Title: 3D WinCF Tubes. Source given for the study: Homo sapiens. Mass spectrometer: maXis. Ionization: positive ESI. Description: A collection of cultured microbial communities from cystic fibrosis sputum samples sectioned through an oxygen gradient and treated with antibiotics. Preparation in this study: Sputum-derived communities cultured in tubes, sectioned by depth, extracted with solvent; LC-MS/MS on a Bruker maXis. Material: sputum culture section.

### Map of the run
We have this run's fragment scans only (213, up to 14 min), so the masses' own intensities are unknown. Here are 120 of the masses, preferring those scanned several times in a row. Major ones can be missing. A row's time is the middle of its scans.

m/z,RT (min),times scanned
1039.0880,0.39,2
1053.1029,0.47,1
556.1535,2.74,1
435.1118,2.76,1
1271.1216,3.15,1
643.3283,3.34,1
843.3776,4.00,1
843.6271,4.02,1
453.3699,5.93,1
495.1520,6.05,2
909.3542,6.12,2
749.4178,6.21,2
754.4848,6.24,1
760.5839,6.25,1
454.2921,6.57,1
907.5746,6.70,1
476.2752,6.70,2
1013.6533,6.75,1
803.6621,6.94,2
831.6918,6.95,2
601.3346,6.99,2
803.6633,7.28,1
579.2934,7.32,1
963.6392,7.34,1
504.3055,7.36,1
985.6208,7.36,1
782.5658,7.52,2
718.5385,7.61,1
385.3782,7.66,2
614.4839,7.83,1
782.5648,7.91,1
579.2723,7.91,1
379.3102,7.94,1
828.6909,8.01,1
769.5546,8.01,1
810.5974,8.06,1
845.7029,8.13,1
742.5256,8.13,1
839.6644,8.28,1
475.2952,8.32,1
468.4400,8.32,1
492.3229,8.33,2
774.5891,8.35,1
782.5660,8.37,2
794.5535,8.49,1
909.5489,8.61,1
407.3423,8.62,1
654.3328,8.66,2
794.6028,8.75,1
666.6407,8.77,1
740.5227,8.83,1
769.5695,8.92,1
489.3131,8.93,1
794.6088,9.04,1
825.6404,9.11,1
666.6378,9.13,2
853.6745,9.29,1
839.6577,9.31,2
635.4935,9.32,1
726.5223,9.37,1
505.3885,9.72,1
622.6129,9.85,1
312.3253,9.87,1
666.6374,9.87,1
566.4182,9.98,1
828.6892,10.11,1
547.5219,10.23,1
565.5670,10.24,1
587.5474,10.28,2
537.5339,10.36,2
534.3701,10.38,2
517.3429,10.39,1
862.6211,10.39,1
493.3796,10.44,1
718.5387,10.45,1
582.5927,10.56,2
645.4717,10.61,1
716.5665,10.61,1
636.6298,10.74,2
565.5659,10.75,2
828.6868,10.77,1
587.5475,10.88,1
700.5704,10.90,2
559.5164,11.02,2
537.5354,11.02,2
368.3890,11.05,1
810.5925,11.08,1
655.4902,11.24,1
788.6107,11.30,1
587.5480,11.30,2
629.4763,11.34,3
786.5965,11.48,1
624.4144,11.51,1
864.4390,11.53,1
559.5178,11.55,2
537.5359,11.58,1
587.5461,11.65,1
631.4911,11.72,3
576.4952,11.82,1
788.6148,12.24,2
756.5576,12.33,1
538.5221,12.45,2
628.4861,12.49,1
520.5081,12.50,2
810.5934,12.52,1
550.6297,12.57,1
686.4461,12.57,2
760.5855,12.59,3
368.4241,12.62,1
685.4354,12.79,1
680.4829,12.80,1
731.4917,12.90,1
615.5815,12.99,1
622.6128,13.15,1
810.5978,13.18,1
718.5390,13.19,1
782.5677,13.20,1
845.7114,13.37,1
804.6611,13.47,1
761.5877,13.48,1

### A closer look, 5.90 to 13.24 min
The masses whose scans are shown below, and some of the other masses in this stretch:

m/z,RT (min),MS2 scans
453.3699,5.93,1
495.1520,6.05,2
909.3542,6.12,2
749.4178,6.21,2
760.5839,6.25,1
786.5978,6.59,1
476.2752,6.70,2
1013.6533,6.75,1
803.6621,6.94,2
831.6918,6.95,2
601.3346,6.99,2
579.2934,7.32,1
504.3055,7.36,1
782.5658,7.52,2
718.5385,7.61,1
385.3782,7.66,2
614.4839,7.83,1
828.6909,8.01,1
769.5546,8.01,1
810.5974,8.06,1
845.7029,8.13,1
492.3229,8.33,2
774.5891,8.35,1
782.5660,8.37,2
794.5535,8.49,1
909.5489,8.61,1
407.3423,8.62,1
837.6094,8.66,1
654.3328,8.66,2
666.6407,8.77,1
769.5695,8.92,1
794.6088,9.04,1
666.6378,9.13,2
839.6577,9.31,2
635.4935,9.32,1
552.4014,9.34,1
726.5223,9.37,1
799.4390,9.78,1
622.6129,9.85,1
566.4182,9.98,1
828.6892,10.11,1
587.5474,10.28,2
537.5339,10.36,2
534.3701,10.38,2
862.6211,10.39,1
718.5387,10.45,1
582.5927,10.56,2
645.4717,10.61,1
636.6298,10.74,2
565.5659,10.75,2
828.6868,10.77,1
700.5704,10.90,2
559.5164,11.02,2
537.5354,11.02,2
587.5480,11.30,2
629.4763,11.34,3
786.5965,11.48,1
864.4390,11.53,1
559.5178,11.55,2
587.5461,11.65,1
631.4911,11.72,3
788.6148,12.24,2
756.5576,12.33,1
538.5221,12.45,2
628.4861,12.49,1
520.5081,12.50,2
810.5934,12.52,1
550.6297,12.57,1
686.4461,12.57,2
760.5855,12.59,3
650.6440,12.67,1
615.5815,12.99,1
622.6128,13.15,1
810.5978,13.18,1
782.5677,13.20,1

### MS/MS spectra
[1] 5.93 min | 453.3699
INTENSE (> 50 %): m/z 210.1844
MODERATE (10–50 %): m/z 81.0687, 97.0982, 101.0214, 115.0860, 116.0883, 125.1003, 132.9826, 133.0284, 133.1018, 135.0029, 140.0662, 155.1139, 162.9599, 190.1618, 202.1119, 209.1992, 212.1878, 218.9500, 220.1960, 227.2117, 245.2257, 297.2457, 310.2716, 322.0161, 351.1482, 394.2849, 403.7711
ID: By mass alone: 133.1018 C10H13+, 115.0860 C5H11N2O+. Candidate ion formulas, none certain: C26H49N2O4+ 0.34.

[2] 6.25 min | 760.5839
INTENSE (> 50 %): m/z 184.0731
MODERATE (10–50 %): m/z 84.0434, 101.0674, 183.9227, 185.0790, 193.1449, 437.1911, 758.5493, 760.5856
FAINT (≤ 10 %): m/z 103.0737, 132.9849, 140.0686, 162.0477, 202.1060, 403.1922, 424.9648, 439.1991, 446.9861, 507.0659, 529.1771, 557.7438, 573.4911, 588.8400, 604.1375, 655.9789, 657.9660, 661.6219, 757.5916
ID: Level 3: PC 34:1 | C42H82NO8P | [M+H]+.
Assigned peaks: 84.0434 C4H6NO+ | 103.0737 C5H11O2+ | 202.1060 C9H16NO4+ | 760.5856 C42H83NO8P+ (precursor)

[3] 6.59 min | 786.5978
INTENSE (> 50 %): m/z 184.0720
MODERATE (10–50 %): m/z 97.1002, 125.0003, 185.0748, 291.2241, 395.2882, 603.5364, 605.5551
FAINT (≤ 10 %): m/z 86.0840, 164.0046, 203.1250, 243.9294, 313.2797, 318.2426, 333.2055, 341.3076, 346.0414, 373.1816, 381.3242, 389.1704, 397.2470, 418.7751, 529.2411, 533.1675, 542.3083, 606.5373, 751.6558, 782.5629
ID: Level 3: PC 36:2 | C44H84NO8P | [M+H]+.
Assigned peaks: 97.1002 C7H13+ | 125.0003 C2H6O4P+ | 318.2426 C20H32NO2+ | 333.2055 C20H29O4+ | 397.2470 C22H38O4P+ | 603.5364 C39H71O4+

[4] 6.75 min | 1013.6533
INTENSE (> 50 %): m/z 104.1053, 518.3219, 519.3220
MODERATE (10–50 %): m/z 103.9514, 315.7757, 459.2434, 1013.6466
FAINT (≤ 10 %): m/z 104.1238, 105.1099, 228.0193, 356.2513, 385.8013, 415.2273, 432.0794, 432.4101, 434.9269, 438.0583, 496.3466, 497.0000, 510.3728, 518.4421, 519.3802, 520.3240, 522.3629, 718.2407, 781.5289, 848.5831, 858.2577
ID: Composition C48H100N2NaO14P2+; not identified further. This ion alone may not settle the call.
Assigned peaks: 104.1053 C5H14NO+ | 1013.6466 C48H100N2NaO14P2+ (precursor)

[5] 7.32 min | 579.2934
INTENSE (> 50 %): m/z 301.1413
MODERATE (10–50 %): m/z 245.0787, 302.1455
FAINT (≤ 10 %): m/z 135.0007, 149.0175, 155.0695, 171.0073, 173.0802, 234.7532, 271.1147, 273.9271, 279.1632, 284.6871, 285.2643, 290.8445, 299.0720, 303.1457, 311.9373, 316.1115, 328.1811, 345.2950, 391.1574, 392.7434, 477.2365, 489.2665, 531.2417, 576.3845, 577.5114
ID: Composition C32H44NaO8+; not identified further.

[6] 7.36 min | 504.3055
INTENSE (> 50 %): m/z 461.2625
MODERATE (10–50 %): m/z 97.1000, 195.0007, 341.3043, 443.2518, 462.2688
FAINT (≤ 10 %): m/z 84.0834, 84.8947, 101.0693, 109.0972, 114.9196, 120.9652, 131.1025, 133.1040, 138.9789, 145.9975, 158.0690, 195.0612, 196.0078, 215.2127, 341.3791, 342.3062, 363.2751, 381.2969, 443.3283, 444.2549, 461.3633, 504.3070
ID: Composition C23H48NNaO7P+; not identified further.
Assigned peaks: 97.1000 C7H13+ | 138.9789 C2H4O5P+ | 145.9975 C2H6NNaO3P+ | 195.0007 C3H9NaO6P+ | 341.3043 C21H41O3+ | 381.2969 C21H42NaO4+ | 443.2518 C21H41NaO6P+ | 461.2625 C21H43NaO7P+ | 504.3070 C23H48NNaO7P+ (precursor)

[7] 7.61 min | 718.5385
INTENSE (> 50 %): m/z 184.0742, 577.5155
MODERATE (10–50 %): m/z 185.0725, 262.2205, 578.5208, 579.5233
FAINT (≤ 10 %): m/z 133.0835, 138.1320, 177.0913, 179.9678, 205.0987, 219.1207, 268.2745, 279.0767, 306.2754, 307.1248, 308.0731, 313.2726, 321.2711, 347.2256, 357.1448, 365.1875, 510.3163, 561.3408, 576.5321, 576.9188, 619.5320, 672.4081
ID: Composition C39H77NO8P+; not identified further.
Assigned peaks: 177.0913 C11H13O2+ | 179.9678 C3H3NO6P+ | 219.1207 C10H19O5+ | 279.0767 C14H16O4P+ | 306.2754 C20H36NO+ | 313.2726 C19H37O3+ | 510.3163 C24H49NO8P+ | 576.5321 C37H70NO3+ | 577.5155 C37H69O4+ | 619.5320 C39H71O5+

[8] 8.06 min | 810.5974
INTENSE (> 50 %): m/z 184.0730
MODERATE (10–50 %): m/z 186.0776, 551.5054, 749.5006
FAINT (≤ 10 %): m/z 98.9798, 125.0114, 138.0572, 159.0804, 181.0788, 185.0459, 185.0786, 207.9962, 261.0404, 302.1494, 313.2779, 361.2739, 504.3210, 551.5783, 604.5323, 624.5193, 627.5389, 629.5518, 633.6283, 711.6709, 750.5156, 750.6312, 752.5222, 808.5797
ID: Fragments are those of a phosphatidylcholine. Mass fits PC 38:4, C46H84NO8P, as [M+H]+.
Assigned peaks: 159.0804 C11H11O+ | 302.1494 C14H25NO4P+ | 361.2739 C23H37O3+ | 551.5783 C37H75O2+ | 629.5518 C41H73O4+ | 752.5222 C42H75NO8P+

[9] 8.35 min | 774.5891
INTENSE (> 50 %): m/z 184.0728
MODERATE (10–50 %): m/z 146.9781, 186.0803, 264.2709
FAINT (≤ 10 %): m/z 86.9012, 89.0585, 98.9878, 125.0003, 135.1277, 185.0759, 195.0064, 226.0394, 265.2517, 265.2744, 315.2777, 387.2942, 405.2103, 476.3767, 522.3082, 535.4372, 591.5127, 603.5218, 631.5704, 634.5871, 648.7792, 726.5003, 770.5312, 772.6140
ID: By mass alone: 89.0585 C4H9O2+.

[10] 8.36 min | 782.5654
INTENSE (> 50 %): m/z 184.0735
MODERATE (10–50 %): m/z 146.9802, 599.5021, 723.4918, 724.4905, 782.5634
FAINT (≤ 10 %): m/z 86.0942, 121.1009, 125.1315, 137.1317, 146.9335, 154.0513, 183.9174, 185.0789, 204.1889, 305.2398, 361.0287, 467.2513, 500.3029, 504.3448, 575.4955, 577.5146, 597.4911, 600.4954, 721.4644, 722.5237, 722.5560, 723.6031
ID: Composition C42H82NNaO8P+; not identified further. Likely class: Glycerophospholipids.
Assigned peaks: 146.9802 C2H5NaO4P+ | 600.4954 C36H67NNaO4+ | 723.4918 C39H73NaO8P+ | 724.4905 C38H72NNaO8P+ | 782.5634 C42H82NNaO8P+ (precursor)

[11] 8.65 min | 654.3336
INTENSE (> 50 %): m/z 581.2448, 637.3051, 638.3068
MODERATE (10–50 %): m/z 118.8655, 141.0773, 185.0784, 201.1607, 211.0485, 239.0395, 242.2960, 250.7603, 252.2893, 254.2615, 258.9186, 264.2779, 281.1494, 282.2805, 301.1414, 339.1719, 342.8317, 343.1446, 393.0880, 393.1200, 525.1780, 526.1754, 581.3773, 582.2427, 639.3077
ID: Best ion formula, uncertain: C33H54NO8P2+. The call may need more than this one scan.
Assigned peaks: 281.1494 C12H26O5P+ | 282.2805 C18H36NO+ | 393.1200 C16H27O7P2+ | 525.1780 C25H35O8P2+ | 526.1754 C24H34NO8P2+ | 581.2448 C29H43O8P2+ | 637.3051 C33H51O8P2+

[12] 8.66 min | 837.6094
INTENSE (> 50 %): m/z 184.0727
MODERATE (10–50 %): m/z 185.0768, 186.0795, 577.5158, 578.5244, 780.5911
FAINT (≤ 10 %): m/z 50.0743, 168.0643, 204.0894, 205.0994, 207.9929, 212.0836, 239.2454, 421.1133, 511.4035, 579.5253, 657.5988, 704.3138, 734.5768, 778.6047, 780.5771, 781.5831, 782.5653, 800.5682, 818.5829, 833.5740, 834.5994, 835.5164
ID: Best ion formula, uncertain: C47H86N2O8P+.
Assigned peaks: 168.0643 C8H10NO3+ | 239.2454 C15H31N2+ | 778.6047 C46H85NO6P+ | 780.5911 C45H83NO7P+ | 781.5831 C44H82N2O7P+ | 782.5653 C44H81NO8P+

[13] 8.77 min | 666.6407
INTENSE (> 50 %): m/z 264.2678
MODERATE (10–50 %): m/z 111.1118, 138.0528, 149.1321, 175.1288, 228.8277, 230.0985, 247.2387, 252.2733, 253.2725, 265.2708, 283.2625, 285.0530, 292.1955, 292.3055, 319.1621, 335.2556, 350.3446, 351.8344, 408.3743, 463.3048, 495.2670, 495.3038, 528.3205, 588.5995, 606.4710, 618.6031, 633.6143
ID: Best ion formula, uncertain: C42H84NO4+. Some main peaks are unassigned, so the spectrum may be mixed.

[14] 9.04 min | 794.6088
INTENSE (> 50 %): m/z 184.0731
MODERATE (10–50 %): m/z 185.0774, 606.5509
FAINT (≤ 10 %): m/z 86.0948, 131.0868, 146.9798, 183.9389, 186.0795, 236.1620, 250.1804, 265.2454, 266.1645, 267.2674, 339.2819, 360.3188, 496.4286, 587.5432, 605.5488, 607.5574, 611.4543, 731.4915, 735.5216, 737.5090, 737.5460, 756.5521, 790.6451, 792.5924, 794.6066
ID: A weak lead: PC O-38:5, C46H84NO7P, [M+H]+.
Assigned peaks: 86.0948 C5H12N+ | 236.1620 C14H22NO2+ | 250.1804 C15H24NO2+ | 267.2674 C18H35O+ | 605.5488 C39H73O4+ | 737.5460 C43H78O7P+ | 794.6066 C46H85NO7P+ (precursor)

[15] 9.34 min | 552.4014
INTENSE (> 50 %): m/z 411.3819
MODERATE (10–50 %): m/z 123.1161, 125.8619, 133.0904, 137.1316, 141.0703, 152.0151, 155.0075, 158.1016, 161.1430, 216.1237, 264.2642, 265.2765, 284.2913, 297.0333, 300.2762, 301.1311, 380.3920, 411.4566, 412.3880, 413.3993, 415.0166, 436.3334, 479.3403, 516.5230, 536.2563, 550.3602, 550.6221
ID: Lipid: LPE 23:0 (C28H58NO7P, [M+H]+). The spectrum gives chain length, not branching or attachment site.
Assigned peaks: 123.1161 C9H15+ | 137.1316 C10H17+ | 141.0703 C11H9+ | 216.1237 C10H18NO4+ | 411.3819 C26H51O3+ | 413.3993 C26H53O3+

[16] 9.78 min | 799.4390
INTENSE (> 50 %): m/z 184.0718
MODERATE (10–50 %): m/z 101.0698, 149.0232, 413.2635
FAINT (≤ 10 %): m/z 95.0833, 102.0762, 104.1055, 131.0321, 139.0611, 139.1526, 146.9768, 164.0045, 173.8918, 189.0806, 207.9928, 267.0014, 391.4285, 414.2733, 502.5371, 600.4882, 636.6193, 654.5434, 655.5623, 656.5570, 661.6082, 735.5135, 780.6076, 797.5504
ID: By mass alone: 104.1055 C5H14NO+, 101.0698 C4H9N2O+.

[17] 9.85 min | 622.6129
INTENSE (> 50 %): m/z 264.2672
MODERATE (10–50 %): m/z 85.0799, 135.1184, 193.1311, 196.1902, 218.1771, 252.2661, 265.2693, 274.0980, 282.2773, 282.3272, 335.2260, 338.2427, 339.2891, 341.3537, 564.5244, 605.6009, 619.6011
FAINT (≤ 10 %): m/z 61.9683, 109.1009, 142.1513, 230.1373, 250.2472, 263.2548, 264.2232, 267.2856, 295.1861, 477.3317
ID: The fragments point to ceramide: Cer 18:1;O2/22:0, C40H79NO3, [M+H]+.
Assigned peaks: 109.1009 C8H13+ | 252.2661 C17H34N+ | 264.2672 C18H34N+ | 282.2773 C18H36NO+ | 339.2891 C21H39O3+

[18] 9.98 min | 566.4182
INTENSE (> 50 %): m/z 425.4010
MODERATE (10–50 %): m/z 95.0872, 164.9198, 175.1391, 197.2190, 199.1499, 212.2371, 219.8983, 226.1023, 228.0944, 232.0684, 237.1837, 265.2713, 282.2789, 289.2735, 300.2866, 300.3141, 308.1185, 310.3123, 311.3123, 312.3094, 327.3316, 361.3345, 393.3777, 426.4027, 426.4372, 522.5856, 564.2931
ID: Fragments are those of a lysophosphatidylethanolamine. Mass fits LPE 24:0, C29H60NO7P, as [M+H]+.
Assigned peaks: 212.2371 C14H30N+ | 237.1837 C15H25O2+ | 282.2789 C18H36NO+ | 289.2735 C17H37O3+ | 300.2866 C18H38NO2+ | 425.4010 C27H53O3+

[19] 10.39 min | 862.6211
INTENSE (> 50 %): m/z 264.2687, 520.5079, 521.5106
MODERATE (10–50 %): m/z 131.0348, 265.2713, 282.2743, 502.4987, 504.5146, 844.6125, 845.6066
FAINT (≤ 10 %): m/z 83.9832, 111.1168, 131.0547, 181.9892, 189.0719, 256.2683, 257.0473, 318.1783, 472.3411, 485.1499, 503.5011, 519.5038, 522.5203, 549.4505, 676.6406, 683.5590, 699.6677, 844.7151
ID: Tentative: Hex2Cer 18:1;O2/16:0 (C46H87NO13, [M+H]+).
Assigned peaks: 264.2687 C18H34N+ | 502.4987 C34H64NO+ | 504.5146 C34H66NO+ | 520.5079 C34H66NO2+ | 522.5203 C34H68NO2+ | 683.5590 C44H75O5+ | 844.6125 C46H86NO12+

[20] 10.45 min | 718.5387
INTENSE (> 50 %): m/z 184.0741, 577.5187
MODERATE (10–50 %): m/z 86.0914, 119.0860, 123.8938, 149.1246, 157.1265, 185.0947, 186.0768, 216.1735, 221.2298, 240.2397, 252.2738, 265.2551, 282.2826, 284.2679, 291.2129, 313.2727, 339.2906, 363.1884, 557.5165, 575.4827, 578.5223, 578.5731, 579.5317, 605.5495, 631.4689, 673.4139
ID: Composition C39H77NO8P+; not identified further.
Assigned peaks: 119.0860 C9H11+ | 216.1735 C15H22N+ | 313.2727 C19H37O3+ | 577.5187 C37H69O4+ | 579.5317 C37H71O4+ | 631.4689 C35H68O7P+

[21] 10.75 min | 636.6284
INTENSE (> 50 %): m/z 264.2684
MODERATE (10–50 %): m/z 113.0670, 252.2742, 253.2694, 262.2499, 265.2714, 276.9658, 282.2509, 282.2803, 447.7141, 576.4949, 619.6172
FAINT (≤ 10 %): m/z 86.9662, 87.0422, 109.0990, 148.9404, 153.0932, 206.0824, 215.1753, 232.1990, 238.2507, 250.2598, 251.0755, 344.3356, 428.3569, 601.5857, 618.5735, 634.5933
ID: Level 3: Cer 18:1;O2/23:0 | C41H81NO3 | [M+H]+. Double-bond positions are not determined.
Assigned peaks: 238.2507 C16H32N+ | 262.2499 C18H32N+ | 264.2684 C18H34N+ | 282.2803 C18H36NO+ | 601.5857 C41H77O2+

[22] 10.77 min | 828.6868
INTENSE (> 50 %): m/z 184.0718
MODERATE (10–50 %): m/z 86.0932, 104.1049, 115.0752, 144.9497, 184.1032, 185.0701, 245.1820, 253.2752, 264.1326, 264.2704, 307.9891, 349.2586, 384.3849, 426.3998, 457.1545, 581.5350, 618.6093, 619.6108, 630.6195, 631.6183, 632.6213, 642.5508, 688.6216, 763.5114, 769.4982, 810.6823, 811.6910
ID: Lipid: PC O-40:2 (C48H94NO7P, [M+H]+).
Assigned peaks: 115.0752 C6H11O2+ | 384.3849 C24H50NO2+ | 619.6108 C45H79+ | 630.6195 C42H80NO2+ | 642.5508 C38H77NO4P+ | 688.6216 C44H82NO4+

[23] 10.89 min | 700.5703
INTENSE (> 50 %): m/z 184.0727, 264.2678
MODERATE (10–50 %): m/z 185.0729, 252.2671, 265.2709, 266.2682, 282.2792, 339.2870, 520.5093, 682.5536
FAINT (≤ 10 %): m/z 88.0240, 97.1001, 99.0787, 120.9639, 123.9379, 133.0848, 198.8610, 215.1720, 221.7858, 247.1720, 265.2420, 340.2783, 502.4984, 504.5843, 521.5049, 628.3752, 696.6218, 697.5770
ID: hexosylceramide; HexCer 18:1;O2/16:0; C40H77NO8; [M+H]+.
Assigned peaks: 97.1001 C7H13+ | 99.0787 C6H11O+ | 252.2671 C17H34N+ | 264.2678 C18H34N+ | 282.2792 C18H36NO+ | 339.2870 C21H39O3+ | 502.4984 C34H64NO+ | 520.5093 C34H66NO2+ | 521.5049 C38H65+ | 682.5536 C40H76NO7+

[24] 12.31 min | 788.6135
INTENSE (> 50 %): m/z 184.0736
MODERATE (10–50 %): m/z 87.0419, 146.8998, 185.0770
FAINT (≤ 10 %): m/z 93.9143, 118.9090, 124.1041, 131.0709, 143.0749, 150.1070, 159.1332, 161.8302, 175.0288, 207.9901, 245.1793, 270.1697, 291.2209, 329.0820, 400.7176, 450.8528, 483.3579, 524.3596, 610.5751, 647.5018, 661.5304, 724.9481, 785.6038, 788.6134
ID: Fragments are those of a phosphatidylcholine. Mass fits PC 36:1, C44H86NO8P, as [M+H]+.
Assigned peaks: 131.0709 C6H11O3+ | 270.1697 C14H24NO4+ | 483.3579 C28H52O4P+ | 610.5751 C38H76NO4+ | 647.5018 C36H72O7P+ | 661.5304 C41H74O4P+ | 788.6134 C44H87NO8P+ (precursor)

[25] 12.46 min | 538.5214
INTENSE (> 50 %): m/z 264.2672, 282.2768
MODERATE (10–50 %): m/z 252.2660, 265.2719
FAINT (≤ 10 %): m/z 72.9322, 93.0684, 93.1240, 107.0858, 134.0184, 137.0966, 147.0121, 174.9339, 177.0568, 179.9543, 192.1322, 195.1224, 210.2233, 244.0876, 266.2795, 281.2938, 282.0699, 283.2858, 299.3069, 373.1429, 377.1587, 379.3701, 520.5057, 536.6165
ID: [M+H]+ of Cer 18:1;O2/16:0, C34H67NO3 (rule-based lipid annotation). Double-bond positions are not determined.
Assigned peaks: 93.0684 C7H9+ | 107.0858 C8H11+ | 137.0966 C9H13O+ | 252.2660 C17H34N+ | 264.2672 C18H34N+ | 282.2768 C18H36NO+ | 520.5057 C34H66NO2+

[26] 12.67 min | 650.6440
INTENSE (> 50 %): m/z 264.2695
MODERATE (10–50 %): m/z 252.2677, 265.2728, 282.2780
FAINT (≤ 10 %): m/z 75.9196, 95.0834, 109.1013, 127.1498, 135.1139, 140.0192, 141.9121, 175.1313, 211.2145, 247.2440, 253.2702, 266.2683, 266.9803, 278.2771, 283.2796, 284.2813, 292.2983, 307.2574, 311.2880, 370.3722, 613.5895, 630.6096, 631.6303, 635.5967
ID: The fragments point to ceramide: Cer 18:1;O2/24:0, C42H83NO3, [M+H]+.
Assigned peaks: 109.1013 C8H13+ | 252.2677 C17H34N+ | 264.2695 C18H34N+ | 282.2780 C18H36NO+ | 292.2983 C20H38N+

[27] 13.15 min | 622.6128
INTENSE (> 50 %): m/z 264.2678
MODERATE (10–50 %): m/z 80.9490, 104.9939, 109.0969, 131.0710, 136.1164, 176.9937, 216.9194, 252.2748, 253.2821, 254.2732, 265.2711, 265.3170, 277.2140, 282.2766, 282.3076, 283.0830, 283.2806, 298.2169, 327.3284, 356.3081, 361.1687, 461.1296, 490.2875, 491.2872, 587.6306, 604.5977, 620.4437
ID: Cer 18:1;O2/22:0, C40H79NO3, [M+H]+; ceramide by its class-specific fragments.
Assigned peaks: 131.0710 C6H11O3+ | 264.2678 C18H34N+ | 277.2140 C18H29O2+ | 282.2766 C18H36NO+ | 604.5977 C40H78NO2+

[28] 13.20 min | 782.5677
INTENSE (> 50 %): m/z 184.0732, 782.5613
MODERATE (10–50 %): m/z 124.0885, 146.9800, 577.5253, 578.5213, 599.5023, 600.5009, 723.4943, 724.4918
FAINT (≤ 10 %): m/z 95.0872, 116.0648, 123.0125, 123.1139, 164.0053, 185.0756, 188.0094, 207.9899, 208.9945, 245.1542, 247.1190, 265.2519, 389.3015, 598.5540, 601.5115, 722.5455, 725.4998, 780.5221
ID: Composition C42H82NNaO8P+; not identified further. Likely class: Glycerophospholipids.
Assigned peaks: 146.9800 C2H5NaO4P+ | 245.1542 C16H21O2+ | 265.2519 C18H33O+ | 723.4943 C39H73NaO8P+ | 724.4918 C38H72NNaO8P+ | 782.5613 C42H82NNaO8P+ (precursor)

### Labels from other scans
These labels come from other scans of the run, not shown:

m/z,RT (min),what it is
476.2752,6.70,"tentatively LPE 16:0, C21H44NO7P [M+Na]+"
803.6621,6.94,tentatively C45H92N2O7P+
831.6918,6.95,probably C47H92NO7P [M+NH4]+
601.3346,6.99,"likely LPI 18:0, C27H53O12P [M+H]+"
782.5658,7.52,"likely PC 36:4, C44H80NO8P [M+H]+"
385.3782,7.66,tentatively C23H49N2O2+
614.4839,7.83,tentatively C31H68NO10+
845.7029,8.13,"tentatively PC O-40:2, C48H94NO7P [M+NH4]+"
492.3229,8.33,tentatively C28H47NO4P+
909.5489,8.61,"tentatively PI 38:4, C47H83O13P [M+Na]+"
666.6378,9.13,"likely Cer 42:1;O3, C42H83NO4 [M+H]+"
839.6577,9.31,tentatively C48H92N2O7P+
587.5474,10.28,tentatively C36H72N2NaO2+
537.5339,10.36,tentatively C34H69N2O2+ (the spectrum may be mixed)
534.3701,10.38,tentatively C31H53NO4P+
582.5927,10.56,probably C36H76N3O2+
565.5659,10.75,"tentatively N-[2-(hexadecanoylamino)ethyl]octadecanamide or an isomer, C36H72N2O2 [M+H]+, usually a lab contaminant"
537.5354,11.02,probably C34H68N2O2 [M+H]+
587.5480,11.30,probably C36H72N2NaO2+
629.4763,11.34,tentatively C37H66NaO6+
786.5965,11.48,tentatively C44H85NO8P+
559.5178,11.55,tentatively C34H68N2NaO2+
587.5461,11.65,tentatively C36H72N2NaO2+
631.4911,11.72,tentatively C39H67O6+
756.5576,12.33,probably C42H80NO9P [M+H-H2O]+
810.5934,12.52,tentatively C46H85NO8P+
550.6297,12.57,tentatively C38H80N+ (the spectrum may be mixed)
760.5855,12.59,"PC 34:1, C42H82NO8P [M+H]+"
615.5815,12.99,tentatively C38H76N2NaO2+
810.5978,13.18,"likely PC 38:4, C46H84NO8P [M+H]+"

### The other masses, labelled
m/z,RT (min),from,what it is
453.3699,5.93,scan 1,unknown
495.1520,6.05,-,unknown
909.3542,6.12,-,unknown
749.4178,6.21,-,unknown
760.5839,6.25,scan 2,"PC 34:1, C42H82NO8P [M+H]+"
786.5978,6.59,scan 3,"PC 36:2, C44H84NO8P [M+H]+"
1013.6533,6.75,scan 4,probably C48H100N2NaO14P2+
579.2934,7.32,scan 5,C32H44NaO8+
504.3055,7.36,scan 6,C23H48NNaO7P+
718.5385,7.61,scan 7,C39H77NO8P+
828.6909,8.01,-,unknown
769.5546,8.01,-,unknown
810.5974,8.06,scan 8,"PC 38:4, C46H84NO8P [M+H]+"
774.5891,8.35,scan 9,unknown
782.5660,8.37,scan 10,C42H82NNaO8P+
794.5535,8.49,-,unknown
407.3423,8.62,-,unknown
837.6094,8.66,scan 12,tentatively C47H86N2O8P+
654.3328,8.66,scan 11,tentatively C33H54NO8P2+
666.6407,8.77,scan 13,tentatively C42H84NO4+ (the spectrum may be mixed)
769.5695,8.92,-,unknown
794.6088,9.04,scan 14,"tentatively PC O-38:5, C46H84NO7P [M+H]+"
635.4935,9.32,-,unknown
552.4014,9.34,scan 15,"LPE 23:0, C28H58NO7P [M+H]+"
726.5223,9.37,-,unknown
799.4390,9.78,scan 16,unknown
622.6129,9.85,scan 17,"Cer 18:1;O2/22:0, C40H79NO3 [M+H]+"
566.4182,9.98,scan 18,"LPE 24:0, C29H60NO7P [M+H]+"
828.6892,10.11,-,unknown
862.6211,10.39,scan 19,"tentatively Hex2Cer 18:1;O2/16:0 or an isomer, C46H87NO13 [M+H]+"
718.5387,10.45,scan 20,C39H77NO8P+
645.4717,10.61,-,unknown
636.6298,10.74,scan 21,"Cer 18:1;O2/23:0, C41H81NO3 [M+H]+"
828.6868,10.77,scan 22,"PC O-40:2, C48H94NO7P [M+H]+"
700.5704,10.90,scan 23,"HexCer 18:1;O2/16:0, C40H77NO8 [M+H]+"
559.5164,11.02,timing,probably [M+Na]+ of the molecule that gives 537.5354 (C34H68N2O2)
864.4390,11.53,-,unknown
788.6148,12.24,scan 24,"PC 36:1, C44H86NO8P [M+H]+"
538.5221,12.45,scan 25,"Cer 18:1;O2/16:0, C34H67NO3 [M+H]+"
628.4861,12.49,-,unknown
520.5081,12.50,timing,probably [M+H-H2O]+ of the molecule that gives 538.5221 (Cer 18:1;O2/16:0)
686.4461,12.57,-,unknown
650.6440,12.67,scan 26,"Cer 18:1;O2/24:0, C42H83NO3 [M+H]+"
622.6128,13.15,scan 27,"Cer 18:1;O2/22:0, C40H79NO3 [M+H]+"
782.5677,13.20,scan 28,C42H82NNaO8P+

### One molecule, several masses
- At 11.02 min, 2 masses probably come from one molecule, C34H68N2O2: 537.5354 [M+H]+ and 559.5164 [M+Na]+.
- At 12.45 min, 2 masses probably come from one molecule, Cer 18:1;O2/16:0 (C34H67NO3): 538.5221 [M+H]+ and 520.5081 [M+H-H2O]+.